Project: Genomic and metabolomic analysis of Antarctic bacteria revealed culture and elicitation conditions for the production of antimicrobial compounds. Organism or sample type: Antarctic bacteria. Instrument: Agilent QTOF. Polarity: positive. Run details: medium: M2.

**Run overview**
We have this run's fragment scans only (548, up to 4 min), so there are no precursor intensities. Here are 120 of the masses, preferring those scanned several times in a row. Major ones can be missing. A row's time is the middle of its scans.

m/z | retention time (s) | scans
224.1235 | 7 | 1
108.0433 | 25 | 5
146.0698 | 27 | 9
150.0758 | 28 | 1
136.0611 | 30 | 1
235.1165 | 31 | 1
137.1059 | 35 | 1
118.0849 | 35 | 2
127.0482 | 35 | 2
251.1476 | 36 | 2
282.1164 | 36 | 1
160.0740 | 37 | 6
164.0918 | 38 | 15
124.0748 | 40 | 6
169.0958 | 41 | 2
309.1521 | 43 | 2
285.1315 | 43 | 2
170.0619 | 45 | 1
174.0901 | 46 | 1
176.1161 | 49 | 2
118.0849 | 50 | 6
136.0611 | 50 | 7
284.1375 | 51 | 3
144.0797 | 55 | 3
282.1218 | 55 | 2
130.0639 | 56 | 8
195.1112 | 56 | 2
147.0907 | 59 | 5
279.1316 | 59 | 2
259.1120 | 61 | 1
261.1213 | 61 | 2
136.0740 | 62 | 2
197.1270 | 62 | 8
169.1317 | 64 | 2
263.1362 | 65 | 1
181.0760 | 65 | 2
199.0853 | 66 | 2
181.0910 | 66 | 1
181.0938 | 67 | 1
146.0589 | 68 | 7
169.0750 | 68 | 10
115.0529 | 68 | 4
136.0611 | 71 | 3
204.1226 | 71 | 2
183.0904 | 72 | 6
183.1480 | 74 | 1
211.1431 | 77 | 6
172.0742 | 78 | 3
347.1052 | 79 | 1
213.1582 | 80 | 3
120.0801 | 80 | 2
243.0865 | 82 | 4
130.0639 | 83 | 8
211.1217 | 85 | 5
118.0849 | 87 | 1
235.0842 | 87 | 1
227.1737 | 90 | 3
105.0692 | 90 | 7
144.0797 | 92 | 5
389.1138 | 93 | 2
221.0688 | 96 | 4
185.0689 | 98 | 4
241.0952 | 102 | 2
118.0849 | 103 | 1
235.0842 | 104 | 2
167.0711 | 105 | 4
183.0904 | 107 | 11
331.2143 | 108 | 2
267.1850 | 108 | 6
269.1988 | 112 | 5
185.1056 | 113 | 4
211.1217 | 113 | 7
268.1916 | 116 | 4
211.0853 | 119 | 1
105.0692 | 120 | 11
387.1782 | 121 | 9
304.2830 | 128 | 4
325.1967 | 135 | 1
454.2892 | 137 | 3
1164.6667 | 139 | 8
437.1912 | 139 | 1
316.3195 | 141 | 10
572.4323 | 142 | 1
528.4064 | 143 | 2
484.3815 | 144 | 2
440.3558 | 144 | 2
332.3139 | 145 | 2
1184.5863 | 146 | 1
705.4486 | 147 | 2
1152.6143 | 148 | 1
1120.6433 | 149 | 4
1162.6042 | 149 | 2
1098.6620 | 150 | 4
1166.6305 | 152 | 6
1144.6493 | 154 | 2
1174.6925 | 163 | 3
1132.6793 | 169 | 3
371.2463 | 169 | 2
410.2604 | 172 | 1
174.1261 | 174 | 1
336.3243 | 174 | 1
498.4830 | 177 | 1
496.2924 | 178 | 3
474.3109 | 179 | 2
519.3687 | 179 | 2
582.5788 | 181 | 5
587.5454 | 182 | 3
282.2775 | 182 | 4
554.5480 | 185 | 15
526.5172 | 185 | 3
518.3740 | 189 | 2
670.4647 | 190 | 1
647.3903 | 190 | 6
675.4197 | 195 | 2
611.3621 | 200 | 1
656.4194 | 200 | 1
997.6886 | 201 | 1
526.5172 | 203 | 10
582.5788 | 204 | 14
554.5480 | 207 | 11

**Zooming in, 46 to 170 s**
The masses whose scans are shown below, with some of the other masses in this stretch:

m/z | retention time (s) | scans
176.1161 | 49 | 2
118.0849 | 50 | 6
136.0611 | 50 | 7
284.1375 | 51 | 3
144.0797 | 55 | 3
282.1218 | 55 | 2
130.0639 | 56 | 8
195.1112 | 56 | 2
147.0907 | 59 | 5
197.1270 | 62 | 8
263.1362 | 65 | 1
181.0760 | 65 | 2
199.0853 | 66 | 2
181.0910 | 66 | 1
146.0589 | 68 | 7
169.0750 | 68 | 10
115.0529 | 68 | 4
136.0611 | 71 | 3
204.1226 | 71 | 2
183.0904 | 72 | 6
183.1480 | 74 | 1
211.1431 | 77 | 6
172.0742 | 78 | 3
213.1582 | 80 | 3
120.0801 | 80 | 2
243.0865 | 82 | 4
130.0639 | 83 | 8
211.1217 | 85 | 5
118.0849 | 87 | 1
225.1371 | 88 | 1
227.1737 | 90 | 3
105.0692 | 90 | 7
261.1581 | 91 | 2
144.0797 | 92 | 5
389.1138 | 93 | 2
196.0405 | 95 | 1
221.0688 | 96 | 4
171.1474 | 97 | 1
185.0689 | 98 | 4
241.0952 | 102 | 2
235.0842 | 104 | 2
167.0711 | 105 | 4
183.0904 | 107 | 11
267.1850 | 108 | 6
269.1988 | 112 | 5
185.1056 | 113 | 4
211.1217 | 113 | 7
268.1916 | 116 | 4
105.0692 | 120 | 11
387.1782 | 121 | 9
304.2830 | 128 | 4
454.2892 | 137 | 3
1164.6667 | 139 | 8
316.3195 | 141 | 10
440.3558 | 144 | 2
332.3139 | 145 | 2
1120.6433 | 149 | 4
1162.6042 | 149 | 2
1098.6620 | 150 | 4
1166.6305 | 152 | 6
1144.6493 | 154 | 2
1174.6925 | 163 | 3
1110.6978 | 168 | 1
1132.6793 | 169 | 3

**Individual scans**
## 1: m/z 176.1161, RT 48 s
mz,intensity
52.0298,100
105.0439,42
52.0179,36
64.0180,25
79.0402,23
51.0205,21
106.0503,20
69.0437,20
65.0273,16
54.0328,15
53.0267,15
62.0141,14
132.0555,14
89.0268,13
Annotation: Likely formula C10H13N3 ([M+H]+, ion C10H14N3+). This scan alone may not settle the call.
Peak formulas, by exact mass:
  52.0179 = C3H2N+
  64.0180 = C4H2N+
  69.0437 = C3H5N2+
  105.0439 = C6H5N2+ (C4H9N lost)
  132.0555 = C7H6N3+ (C3H8 lost)

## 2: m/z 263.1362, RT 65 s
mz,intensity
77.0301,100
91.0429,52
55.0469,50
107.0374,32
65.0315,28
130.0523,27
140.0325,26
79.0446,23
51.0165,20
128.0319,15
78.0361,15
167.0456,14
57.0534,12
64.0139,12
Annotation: The ion is C14H19N2O3+. This scan alone may not settle the call. Some main peaks are unassigned, so the spectrum may be mixed.

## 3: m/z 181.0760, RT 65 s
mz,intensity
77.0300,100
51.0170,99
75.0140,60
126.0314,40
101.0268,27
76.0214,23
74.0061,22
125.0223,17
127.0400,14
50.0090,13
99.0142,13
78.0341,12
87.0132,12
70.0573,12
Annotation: The ion is C12H9N2+. This scan alone may not settle the call. Some main peaks are unassigned, so the spectrum may be mixed.

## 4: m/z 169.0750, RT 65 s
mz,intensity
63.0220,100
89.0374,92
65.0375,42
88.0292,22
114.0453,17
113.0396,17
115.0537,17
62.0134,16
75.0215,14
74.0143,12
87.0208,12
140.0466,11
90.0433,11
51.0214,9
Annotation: Tentatively Norharman, c1ccc2c(c1)[nH]c1cnccc12 (C11H8N2, [M+H]+).
Ranked candidates for C11H8N2 [M+H]+:
  Norharman, c1ccc2c(c1)[nH]c1cnccc12 (0.53)
  C1=Cc2c[nH]c3cccc(c23)C=N1 (0.04)
  something else (0.43)
Peak formulas, by exact mass:
  51.0214 = C4H3+
  63.0220 = C5H3+
  65.0375 = C5H5+
  89.0374 = C7H5+ (C4H4N2 lost)
  113.0396 = C9H5+ (C2H4N2 lost)
  115.0537 = C9H7+ (C2H2N2 lost)

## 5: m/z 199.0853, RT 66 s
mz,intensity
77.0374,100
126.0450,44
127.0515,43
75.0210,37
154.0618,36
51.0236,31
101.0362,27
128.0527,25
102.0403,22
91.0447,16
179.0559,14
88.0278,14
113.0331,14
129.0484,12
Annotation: The ion is C12H11N2O+. This ion alone may not settle the call. Some main peaks are unassigned, so the spectrum may be mixed.

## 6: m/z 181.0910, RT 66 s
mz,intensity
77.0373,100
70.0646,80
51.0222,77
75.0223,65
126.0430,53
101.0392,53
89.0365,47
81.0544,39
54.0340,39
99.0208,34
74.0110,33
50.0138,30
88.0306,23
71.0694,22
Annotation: Formula: undetermined. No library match.

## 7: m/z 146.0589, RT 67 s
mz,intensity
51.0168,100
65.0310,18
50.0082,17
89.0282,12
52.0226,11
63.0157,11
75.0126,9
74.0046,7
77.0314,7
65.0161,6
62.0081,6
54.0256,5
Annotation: The ion is C9H8NO+. Some main peaks are unassigned, so the spectrum may be mixed.

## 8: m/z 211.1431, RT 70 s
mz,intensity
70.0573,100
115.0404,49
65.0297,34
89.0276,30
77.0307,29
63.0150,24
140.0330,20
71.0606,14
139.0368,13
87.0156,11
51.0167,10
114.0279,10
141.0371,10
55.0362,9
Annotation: Ion formula probably C11H19N2O2+. This scan alone may not settle the call. Some main peaks are unassigned, so the spectrum may be mixed.

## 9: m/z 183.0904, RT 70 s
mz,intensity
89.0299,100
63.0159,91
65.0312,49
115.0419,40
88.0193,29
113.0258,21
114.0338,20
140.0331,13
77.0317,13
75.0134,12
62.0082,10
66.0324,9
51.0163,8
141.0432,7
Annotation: Ion formula probably C12H11N2+. This scan alone may not settle the call. Some main peaks are unassigned, so the spectrum may be mixed.

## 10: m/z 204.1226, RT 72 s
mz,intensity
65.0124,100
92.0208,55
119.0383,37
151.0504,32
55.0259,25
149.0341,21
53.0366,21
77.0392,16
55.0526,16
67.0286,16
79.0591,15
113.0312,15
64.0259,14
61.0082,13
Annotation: The ion is C10H14N5+. This scan alone may not settle the call. Some main peaks are unassigned, so the spectrum may be mixed.

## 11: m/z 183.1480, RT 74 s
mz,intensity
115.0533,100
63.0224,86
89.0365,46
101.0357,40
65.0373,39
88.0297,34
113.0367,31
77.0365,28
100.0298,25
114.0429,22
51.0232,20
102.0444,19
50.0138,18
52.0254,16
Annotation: Ion formula probably C10H19N2O+. This scan alone may not settle the call. Some main peaks are unassigned, so the spectrum may be mixed.

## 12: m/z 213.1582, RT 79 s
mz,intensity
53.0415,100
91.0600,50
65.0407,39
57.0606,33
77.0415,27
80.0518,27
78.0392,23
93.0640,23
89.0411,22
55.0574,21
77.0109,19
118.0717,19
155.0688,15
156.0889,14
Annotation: The ion is C11H21N2O2+. This scan alone may not settle the call. Some main peaks are unassigned, so the spectrum may be mixed.

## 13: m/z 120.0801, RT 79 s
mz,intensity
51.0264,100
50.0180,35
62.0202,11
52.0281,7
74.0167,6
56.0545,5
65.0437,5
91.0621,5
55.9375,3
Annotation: The ion is C8H10N+. This scan alone may not settle the call. Some main peaks are unassigned, so the spectrum may be mixed.

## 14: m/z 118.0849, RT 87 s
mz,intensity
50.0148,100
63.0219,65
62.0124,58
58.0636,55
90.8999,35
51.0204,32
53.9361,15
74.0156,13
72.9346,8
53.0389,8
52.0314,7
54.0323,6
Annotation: Ion formula probably C5H12NO2+.

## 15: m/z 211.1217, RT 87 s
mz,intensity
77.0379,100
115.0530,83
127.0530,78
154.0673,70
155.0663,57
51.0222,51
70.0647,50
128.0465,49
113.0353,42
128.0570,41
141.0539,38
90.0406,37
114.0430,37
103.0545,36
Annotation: The ion is C14H15N2+. This scan alone may not settle the call. Some main peaks are unassigned, so the spectrum may be mixed.

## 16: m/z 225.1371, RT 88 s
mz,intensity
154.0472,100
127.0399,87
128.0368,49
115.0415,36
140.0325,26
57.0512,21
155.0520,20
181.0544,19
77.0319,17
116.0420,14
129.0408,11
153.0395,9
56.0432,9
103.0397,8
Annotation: The ion is C15H17N2+. This scan alone may not settle the call. Some main peaks are unassigned, so the spectrum may be mixed.

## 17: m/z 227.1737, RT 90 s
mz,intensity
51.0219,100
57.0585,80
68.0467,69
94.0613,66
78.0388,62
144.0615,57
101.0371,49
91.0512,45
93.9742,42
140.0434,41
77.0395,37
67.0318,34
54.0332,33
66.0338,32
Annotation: Ion formula probably C12H23N2O2+. This scan alone may not settle the call. Some main peaks are unassigned, so the spectrum may be mixed.

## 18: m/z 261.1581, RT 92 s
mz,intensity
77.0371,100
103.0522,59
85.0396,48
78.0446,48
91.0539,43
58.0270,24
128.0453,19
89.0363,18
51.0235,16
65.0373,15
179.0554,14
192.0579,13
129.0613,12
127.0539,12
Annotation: Likely formula C15H20N2O2 ([M+H]+, ion C15H21N2O2+). This scan alone may not settle the call.
Peak formulas, by exact mass:
  51.0235 = C4H3+
  58.0270 = C2H4NO+
  65.0373 = C5H5+
  77.0371 = C6H5+
  85.0396 = C3H5N2O+
  91.0539 = C7H7+
  127.0539 = C10H7+

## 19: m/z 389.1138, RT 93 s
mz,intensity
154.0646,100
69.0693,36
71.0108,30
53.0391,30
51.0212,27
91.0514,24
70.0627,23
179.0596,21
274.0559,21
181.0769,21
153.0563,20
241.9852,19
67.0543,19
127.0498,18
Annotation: Small ions: 69.0693 C5H9+, 67.0543 C5H7+, 53.0391 C4H5+. Formula: undetermined. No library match.

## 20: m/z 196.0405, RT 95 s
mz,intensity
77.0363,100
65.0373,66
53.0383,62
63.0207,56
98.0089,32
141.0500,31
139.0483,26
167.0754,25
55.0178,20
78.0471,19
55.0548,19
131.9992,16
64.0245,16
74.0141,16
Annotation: Small ions: 55.0178 C3H3O+. Formula: undetermined. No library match.

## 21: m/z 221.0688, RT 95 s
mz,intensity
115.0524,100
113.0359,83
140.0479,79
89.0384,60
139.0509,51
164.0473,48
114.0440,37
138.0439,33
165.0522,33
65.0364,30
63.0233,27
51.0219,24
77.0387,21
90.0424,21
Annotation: Ion formula probably C12H10N2NaO+. This ion alone may not settle the call.
Peak formulas, by exact mass:
  63.0233 = C5H3+
  77.0387 = C6H5+
  89.0384 = C7H5+

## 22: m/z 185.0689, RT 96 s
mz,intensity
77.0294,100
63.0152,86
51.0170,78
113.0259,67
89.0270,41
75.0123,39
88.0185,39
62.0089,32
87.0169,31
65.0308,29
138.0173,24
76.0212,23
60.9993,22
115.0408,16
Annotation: The ion is C11H9N2O+. This scan alone may not settle the call. Some main peaks are unassigned, so the spectrum may be mixed.

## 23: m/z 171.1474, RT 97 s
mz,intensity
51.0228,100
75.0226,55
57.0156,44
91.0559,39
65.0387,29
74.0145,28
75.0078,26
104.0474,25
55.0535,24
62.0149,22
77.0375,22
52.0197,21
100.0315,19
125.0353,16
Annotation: Likely formula C9H18N2O ([M+H]+, ion C9H19N2O+). This scan alone may not settle the call.
Peak formulas, by exact mass:
  51.0228 = C4H3+
  52.0197 = C3H2N+
  55.0535 = C4H7+
  65.0387 = C5H5+
  77.0375 = C6H5+

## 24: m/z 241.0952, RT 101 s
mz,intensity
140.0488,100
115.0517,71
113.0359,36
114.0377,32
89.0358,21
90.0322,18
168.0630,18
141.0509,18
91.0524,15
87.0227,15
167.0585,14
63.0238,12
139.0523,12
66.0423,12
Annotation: Ion formula probably C14H13N2O2+. This scan alone may not settle the call.
Ranked candidates for C14H12N2O2 [M+H]+:
  CCOC(=O)c1cc2c(cn1)[nH]c1ccccc12 (0.21)
  ethyl (E)-2-cyano-3-(1H-indol-3-yl)prop-2-enoate, CCOC(=O)C(C#N)=Cc1c[nH]c2ccccc12 (0.03)
  something else (0.76)
Peak formulas, by exact mass:
  63.0238 = C5H3+
  89.0358 = C2H5N2O2+
  90.0322 = C6H4N+
  91.0524 = C7H7+
  139.0523 = C11H7+
  140.0488 = C10H6N+
  167.0585 = C11H7N2+ (C3H6O2 lost)

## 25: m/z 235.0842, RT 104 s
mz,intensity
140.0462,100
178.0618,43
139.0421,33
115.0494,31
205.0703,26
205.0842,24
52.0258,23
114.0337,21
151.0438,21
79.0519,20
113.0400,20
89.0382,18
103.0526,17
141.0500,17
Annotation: The ion is C15H11N2O+. This scan alone may not settle the call. Some main peaks are unassigned, so the spectrum may be mixed.

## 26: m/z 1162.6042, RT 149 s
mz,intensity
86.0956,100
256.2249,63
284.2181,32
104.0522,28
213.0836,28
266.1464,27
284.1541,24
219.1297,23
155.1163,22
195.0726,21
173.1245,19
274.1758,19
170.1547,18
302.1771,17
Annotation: Small ions: 86.0956 C5H12N+. Formula: undetermined. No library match.

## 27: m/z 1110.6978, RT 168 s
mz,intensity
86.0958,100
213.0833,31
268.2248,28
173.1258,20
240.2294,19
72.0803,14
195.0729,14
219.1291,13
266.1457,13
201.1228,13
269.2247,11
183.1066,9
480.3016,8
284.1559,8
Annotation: Small ions: 86.0958 C5H12N+, 72.0803 C4H10N+. Formula: undetermined. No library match.

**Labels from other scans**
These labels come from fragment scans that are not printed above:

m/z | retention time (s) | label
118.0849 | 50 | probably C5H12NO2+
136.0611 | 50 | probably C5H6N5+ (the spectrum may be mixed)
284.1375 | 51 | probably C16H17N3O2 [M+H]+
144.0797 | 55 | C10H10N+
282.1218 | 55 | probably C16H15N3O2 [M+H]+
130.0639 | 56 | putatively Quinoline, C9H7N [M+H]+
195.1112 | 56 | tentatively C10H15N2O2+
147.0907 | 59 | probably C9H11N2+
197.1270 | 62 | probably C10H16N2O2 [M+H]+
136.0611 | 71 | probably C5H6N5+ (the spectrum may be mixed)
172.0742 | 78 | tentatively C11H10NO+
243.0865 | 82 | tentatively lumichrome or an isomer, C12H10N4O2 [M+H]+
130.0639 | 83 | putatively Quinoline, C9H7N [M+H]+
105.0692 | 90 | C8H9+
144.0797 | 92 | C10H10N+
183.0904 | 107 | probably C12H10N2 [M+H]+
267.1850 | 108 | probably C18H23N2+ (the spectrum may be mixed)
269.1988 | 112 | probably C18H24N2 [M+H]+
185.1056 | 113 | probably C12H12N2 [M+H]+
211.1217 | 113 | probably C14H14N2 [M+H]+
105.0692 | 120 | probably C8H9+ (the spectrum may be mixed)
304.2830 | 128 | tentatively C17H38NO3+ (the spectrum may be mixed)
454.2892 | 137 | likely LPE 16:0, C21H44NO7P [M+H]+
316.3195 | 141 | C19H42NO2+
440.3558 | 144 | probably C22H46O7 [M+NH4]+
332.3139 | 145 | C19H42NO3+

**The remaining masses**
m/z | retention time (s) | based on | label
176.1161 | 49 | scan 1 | probably C10H13N3 [M+H]+
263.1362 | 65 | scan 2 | probably C14H19N2O3+ (the spectrum may be mixed)
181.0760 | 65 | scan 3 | probably C12H9N2+ (the spectrum may be mixed)
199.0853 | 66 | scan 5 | probably C12H11N2O+ (the spectrum may be mixed)
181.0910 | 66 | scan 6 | not assigned
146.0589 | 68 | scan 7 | probably C9H8NO+ (the spectrum may be mixed)
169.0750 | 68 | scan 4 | tentatively Norharman, C11H8N2 [M+H]+
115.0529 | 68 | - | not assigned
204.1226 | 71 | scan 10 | probably C10H14N5+ (the spectrum may be mixed)
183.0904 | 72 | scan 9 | tentatively C12H11N2+ (the spectrum may be mixed)
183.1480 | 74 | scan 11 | tentatively C10H19N2O+ (the spectrum may be mixed)
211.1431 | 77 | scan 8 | tentatively C11H19N2O2+ (the spectrum may be mixed)
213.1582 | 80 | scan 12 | probably C11H21N2O2+ (the spectrum may be mixed)
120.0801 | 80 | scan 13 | probably C8H10N+ (the spectrum may be mixed)
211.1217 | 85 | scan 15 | probably C14H15N2+ (the spectrum may be mixed)
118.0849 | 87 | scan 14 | tentatively C5H12NO2+
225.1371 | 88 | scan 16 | probably C15H17N2+ (the spectrum may be mixed)
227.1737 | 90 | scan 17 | tentatively C12H23N2O2+ (the spectrum may be mixed)
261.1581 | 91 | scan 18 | probably C15H20N2O2 [M+H]+
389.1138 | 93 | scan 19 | not assigned
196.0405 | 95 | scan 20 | not assigned
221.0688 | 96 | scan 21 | tentatively C12H10N2NaO+
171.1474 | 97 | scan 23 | probably C9H18N2O [M+H]+
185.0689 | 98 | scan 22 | probably C11H9N2O+ (the spectrum may be mixed)
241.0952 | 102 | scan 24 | tentatively C14H13N2O2+
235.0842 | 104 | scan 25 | probably C15H11N2O+ (the spectrum may be mixed)
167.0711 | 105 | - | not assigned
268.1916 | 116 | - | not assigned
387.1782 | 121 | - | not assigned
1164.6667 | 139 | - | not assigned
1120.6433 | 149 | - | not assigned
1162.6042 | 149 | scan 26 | not assigned
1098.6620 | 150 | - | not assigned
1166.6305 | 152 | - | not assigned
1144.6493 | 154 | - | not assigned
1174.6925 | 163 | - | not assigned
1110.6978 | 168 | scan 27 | not assigned
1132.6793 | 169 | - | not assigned